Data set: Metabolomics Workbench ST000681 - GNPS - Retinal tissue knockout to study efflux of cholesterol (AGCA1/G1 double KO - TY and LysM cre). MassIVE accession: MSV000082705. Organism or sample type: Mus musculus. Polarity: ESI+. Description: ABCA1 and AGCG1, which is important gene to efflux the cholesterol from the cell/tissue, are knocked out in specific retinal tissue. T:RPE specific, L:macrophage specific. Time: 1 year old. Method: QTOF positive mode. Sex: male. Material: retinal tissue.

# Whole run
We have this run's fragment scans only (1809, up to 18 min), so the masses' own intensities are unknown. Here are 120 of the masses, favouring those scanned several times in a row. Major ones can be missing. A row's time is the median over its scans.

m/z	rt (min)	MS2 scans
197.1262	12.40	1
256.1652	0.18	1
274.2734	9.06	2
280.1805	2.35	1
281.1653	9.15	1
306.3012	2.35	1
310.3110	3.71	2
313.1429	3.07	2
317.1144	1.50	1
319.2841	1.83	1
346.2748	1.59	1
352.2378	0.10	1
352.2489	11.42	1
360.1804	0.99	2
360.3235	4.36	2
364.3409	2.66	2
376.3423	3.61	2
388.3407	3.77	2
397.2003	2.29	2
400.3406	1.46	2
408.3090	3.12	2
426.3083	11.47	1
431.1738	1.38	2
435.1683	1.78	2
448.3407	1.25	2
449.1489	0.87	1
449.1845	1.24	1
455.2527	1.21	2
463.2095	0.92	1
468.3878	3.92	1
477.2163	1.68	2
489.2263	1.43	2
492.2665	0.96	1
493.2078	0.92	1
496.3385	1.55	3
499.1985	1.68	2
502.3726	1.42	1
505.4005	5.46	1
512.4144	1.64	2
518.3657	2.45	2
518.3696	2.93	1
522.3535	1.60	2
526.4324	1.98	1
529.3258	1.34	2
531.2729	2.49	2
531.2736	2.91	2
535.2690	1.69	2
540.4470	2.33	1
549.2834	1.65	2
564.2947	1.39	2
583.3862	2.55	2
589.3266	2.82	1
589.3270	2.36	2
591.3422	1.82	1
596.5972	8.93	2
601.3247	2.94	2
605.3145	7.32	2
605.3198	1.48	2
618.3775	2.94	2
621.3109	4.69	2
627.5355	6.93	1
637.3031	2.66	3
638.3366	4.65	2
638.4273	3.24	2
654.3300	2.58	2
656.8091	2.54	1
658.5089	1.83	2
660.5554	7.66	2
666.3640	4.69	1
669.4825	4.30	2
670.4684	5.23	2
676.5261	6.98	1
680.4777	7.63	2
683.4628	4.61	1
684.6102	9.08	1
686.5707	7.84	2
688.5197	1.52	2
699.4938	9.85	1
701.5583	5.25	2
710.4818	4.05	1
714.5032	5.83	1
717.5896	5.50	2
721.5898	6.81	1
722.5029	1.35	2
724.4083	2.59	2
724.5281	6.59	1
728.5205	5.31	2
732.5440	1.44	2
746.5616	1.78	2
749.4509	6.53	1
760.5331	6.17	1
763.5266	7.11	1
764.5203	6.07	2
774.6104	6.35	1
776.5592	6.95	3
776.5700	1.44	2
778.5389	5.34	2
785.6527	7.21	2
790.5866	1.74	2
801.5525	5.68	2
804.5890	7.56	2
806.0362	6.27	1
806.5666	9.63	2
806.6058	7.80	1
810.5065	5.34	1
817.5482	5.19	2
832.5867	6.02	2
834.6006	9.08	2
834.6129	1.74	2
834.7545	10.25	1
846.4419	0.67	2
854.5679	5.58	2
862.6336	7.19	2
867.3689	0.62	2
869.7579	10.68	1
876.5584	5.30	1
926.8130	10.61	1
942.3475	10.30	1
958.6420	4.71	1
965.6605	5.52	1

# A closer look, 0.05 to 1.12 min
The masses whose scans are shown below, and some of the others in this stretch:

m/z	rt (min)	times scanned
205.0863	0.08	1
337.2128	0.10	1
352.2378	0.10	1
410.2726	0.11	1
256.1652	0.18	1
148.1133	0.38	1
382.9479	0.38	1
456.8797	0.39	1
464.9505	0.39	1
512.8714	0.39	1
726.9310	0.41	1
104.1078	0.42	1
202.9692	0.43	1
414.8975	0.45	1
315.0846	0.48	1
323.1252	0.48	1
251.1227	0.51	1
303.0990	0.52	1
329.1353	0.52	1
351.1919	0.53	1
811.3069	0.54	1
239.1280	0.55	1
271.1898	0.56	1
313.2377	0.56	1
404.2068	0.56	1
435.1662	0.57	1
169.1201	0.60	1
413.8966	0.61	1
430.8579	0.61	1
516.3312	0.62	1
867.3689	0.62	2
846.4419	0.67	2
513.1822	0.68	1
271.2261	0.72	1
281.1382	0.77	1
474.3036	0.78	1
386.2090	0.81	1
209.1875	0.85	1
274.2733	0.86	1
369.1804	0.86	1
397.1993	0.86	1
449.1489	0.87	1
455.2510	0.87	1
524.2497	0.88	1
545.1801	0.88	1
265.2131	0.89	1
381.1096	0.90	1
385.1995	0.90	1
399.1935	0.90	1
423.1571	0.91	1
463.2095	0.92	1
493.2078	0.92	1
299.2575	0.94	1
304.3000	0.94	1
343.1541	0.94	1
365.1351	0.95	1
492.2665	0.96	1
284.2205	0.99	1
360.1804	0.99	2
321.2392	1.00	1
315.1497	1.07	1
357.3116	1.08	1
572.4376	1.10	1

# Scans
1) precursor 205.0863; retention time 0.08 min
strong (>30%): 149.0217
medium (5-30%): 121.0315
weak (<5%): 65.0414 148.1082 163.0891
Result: Likely formula C12H12O3 ([M+H]+, ion C12H13O3+). Much of the strong signal is not assigned to this ion.

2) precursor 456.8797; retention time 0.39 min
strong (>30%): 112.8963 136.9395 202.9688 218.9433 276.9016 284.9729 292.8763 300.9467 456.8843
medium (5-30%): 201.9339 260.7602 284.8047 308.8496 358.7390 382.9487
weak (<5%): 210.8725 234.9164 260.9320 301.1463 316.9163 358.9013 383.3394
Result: Reads as inorganic or metal-containing ion. Confidence 0.80.

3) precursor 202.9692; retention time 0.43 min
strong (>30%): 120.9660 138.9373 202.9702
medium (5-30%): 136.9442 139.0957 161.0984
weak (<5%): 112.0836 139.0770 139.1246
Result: Reads as inorganic or metal-containing ion. Confidence 0.65.

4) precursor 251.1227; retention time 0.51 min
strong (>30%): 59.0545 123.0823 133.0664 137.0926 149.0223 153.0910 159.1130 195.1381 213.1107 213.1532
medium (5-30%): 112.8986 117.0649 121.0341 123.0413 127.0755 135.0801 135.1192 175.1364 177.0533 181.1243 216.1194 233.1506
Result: No confident formula. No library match.

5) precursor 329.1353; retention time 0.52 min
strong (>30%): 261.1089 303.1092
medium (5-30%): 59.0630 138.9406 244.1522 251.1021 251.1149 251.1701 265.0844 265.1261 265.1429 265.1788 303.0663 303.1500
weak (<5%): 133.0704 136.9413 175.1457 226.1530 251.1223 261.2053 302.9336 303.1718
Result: Best ion formula, uncertain: C17H22NaO5+.

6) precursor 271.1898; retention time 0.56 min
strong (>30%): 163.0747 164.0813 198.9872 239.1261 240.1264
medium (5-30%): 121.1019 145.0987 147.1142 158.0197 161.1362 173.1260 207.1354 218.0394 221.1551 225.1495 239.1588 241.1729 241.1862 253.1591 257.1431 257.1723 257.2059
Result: Precursor loses C2H6O to 225.1495. Fragments with one fitting formula: 121.1019 C9H13+. No confident formula. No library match.

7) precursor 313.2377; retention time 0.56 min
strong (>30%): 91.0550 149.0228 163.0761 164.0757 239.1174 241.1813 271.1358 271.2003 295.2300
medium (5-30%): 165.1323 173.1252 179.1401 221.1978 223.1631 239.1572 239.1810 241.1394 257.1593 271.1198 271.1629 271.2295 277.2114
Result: Best ion formula, uncertain: C18H33O4+. Much of the strong signal is not assigned to this ion.

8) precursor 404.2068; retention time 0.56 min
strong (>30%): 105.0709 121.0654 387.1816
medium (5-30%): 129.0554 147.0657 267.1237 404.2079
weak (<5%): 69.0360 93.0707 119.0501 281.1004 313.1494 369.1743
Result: Likely formula C22H26O6 ([M+NH4]+, ion C22H30NO6+). Confidence 0.99.
Possible structures for C22H26O6 [M+NH4]+ (probability):
Cc1ccc(C2OC3COC(c4ccc(C)cc4)OC3C(C(O)CO)O2)cc1: 0.47
Cc1cccc(C2OC3COC(c4cccc(C)c4)OC3C(C(O)CO)O2)c1: 0.06
Cc1ccccc1C1OC2COC(c3ccccc3C)OC2C(C(O)CO)O1: 0.05
Cc1ccc(C2OCC(C3OC(c4ccc(C)cc4)OC3C(O)CO)O2)cc1: 0.04
something else: 0.38
Peak formulas, by exact mass:
105.0709 C8H9+
121.0654 C8H9O+
129.0554 C6H9O3+
147.0657 C6H11O4+
267.1237 C14H19O5+ loss of C8H11NO
387.1816 C22H27O6+ loss of NH3
404.2079 C22H30NO6+ precursor

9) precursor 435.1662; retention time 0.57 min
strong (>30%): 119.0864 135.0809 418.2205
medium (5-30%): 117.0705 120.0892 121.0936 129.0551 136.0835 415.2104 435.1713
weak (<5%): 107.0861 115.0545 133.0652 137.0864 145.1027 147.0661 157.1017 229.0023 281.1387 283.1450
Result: Fragments with one fitting formula: 135.0809 C9H11O+, 129.0551 C6H9O3+, 119.0864 C9H11+, 117.0705 C9H9+. No confident formula. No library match.

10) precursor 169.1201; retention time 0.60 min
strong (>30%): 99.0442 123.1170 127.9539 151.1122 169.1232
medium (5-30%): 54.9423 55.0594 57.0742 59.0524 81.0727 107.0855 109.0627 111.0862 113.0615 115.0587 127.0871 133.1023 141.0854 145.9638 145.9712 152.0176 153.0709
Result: Fragments with one fitting formula: 127.0871 C6H11N2O+. No confident formula. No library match.

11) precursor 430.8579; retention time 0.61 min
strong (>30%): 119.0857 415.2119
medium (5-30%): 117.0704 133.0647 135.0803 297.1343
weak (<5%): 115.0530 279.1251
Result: Fragments with one fitting formula: 119.0857 C9H11+, 117.0704 C9H9+. No confident formula. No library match.

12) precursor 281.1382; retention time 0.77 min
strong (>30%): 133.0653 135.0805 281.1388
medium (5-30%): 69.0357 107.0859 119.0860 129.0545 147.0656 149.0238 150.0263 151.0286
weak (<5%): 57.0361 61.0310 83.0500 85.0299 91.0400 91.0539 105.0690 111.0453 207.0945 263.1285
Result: The ion is C15H21O5+. Confidence 0.99.
Peak formulas, by exact mass:
107.0859 C8H11+ loss of C7H10O5
119.0860 C9H11+ loss of C6H10O5
129.0545 C6H9O3+ loss of C9H12O2
133.0653 C9H9O+ loss of C6H12O4
135.0805 C9H11O+ loss of C6H10O4
147.0656 C6H11O4+ loss of C9H10O
149.0238 C8H5O3+ loss of C7H16O2
281.1388 C15H21O5+ precursor

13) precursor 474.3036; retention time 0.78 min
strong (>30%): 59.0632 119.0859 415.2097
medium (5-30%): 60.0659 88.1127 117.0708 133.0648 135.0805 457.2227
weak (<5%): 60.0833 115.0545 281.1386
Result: Fragments with one fitting formula: 119.0859 C9H11+, 117.0708 C9H9+, 88.1127 C5H14N+. No confident formula. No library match.

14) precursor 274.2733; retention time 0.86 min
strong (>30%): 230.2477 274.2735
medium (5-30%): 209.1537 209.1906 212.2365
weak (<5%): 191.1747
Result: The ion is C16H36NO2+. Confidence 0.96.
Possible structures (probability):
Palmitic acid, CCCCCCCCCCCCCCCC(=O)O as [M+NH4]+: 0.13
2-hydroxydodecyl-(1-hydroxyethyl)-dimethylazanium, CCCCCCCCCCC(O)C[N+](C)(C)C(C)O as [M]+: 0.04
1-(1-hydroxyethylamino)tetradecan-2-ol, CCCCCCCCCCCCC(O)CNC(C)O as [M+H]+: 0.03
something else: 0.80
Peak formulas, by exact mass:
212.2365 C14H30N+ loss of C2H6O2
230.2477 C14H32NO+ loss of C2H4O
274.2735 C16H36NO2+ precursor

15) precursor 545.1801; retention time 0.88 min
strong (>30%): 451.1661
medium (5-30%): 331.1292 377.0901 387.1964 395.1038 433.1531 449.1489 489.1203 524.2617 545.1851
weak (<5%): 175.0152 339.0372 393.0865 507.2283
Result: Precursor loses C4H8 to 489.1203. Ranked ion formulas (unconfirmed): C23H33N2O11S+ 0.13. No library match.

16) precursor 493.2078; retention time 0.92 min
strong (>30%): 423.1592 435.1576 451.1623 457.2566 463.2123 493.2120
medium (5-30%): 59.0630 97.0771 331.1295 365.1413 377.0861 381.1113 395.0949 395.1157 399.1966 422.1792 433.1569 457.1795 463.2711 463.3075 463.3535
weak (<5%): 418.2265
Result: Precursor loses C3H6 to 451.1623. Fragments with one fitting formula: 97.0771 C5H9N2+. No confident formula. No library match.

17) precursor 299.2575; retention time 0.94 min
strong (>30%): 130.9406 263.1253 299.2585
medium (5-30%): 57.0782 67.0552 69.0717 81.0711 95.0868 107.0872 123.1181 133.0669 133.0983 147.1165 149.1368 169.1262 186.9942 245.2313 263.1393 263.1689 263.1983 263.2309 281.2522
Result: Best ion formula, uncertain: C18H35O3+. Much of the strong signal is not assigned to this ion.

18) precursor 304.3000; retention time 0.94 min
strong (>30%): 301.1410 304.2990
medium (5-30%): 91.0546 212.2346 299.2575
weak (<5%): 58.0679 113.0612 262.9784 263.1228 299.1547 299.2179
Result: Best ion formula, uncertain: C21H38N+. Much of the strong signal is not assigned to this ion.

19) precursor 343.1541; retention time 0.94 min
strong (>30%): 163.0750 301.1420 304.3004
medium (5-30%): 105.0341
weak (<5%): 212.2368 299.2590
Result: [M+H]+ of C20H22O5, probably Di(propylene glycol) dibenzoate, CC(COCC(C)OC(=O)c1ccccc1)OC(=O)c1ccccc1. Confidence 0.82.
Possible structures for C20H22O5 [M+H]+ (probability):
Di(propylene glycol) dibenzoate, CC(COCC(C)OC(=O)c1ccccc1)OC(=O)c1ccccc1: 0.82
something else: 0.18
Peak formulas, by exact mass:
105.0341 C7H5O+ benzoyl
163.0750 C10H11O2+ (*CC(C)OC(=O)c1ccccc1)

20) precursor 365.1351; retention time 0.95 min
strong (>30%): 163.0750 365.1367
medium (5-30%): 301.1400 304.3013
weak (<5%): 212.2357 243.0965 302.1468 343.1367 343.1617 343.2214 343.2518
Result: Comes out with scan 19, and the two masses fit one molecule, C20H22O5, as [M+H]+ there and [M+Na]+ here. [M+Na]+ of C20H22O5, probably Di(propylene glycol) dibenzoate, CC(COCC(C)OC(=O)c1ccccc1)OC(=O)c1ccccc1. Another ion of the same compound would help confirm this. Confidence 0.73.
Peak formulas, by exact mass:
163.0750 C10H11O2+ (*CC(C)OC(=O)c1ccccc1)
365.1367 C20H22NaO5+ precursor

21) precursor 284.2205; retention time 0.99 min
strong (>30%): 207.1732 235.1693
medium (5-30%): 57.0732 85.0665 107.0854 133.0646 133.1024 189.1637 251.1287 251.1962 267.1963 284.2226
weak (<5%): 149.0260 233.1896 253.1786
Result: Likely formula C16H26O3 ([M+NH4]+, ion C16H30NO3+).

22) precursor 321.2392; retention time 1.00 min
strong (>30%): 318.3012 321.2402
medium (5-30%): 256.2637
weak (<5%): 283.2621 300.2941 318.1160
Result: The ion is C18H34NaO3+. Another ion of the same compound would help confirm this. Much of the strong signal is not assigned to this ion.

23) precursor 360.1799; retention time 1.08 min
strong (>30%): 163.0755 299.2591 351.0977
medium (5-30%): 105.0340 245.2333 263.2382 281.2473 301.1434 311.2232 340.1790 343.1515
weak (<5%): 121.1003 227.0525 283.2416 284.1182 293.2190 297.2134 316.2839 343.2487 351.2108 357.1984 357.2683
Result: Elutes with scan 19, and the two masses fit one molecule, C20H22O5, as [M+H]+ there and [M+NH4]+ here. The ion is then C20H26NO5+.

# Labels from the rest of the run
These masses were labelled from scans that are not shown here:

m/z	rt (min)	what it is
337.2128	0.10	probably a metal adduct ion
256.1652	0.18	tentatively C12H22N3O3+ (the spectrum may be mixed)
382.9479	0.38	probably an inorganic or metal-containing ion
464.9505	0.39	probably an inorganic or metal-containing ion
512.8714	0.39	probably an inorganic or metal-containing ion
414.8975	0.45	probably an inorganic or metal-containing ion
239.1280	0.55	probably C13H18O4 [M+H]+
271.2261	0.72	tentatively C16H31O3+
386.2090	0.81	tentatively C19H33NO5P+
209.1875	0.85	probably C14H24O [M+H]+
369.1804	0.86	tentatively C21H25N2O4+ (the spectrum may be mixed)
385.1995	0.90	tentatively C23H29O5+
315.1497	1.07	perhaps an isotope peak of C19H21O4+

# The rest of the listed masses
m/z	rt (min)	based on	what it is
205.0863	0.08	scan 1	probably C12H12O3 [M+H]+ (the spectrum may be mixed)
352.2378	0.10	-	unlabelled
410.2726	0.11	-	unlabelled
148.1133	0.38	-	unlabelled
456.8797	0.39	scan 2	probably an inorganic or metal-containing ion
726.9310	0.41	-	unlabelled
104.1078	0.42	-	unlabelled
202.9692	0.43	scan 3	probably an inorganic or metal-containing ion
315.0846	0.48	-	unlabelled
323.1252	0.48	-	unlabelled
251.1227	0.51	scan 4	unlabelled
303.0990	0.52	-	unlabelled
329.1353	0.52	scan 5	tentatively C17H22NaO5+
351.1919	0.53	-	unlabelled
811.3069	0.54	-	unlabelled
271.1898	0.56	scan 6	unlabelled
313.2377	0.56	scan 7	tentatively C18H33O4+ (the spectrum may be mixed)
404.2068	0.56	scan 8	probably C22H26O6 [M+NH4]+
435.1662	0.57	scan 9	unlabelled
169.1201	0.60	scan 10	unlabelled
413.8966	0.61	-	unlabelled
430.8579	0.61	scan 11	unlabelled
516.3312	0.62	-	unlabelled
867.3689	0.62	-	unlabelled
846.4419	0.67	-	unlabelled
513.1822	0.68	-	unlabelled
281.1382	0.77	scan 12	C15H21O5+
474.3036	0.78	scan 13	unlabelled
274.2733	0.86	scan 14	C16H36NO2+
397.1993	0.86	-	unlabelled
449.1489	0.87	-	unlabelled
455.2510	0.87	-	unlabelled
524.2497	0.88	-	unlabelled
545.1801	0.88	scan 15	unlabelled
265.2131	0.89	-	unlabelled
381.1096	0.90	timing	probably [M+K]+ of the molecule that gives 343.1541 (likely Di(propylene glycol) dibenzoate), usually a lab contaminant
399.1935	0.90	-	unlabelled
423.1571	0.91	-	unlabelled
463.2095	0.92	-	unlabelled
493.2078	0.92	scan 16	unlabelled
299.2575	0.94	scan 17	tentatively C18H35O3+ (the spectrum may be mixed)
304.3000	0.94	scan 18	tentatively C21H38N+ (the spectrum may be mixed)
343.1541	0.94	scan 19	likely Di(propylene glycol) dibenzoate, C20H22O5 [M+H]+, usually a lab contaminant
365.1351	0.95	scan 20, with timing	probably [M+Na]+ of the molecule that gives 343.1541 (likely Di(propylene glycol) dibenzoate), usually a lab contaminant
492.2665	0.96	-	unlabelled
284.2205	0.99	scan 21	probably C16H26O3 [M+NH4]+
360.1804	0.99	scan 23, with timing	probably [M+NH4]+ of the molecule that gives 343.1541 (likely Di(propylene glycol) dibenzoate), usually a lab contaminant
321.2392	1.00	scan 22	probably C18H34NaO3+ (the spectrum may be mixed)
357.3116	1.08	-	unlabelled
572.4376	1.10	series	likely an ethoxylated polymer, in a series with steps of C2H4O

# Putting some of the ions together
- At 0.94 min, 4 masses probably come from one molecule, likely Di(propylene glycol) dibenzoate (C20H22O5), usually a lab contaminant: 343.1541 [M+H]+, 365.1351 [M+Na]+, 360.1804 [M+NH4]+ and 381.1096 [M+K]+.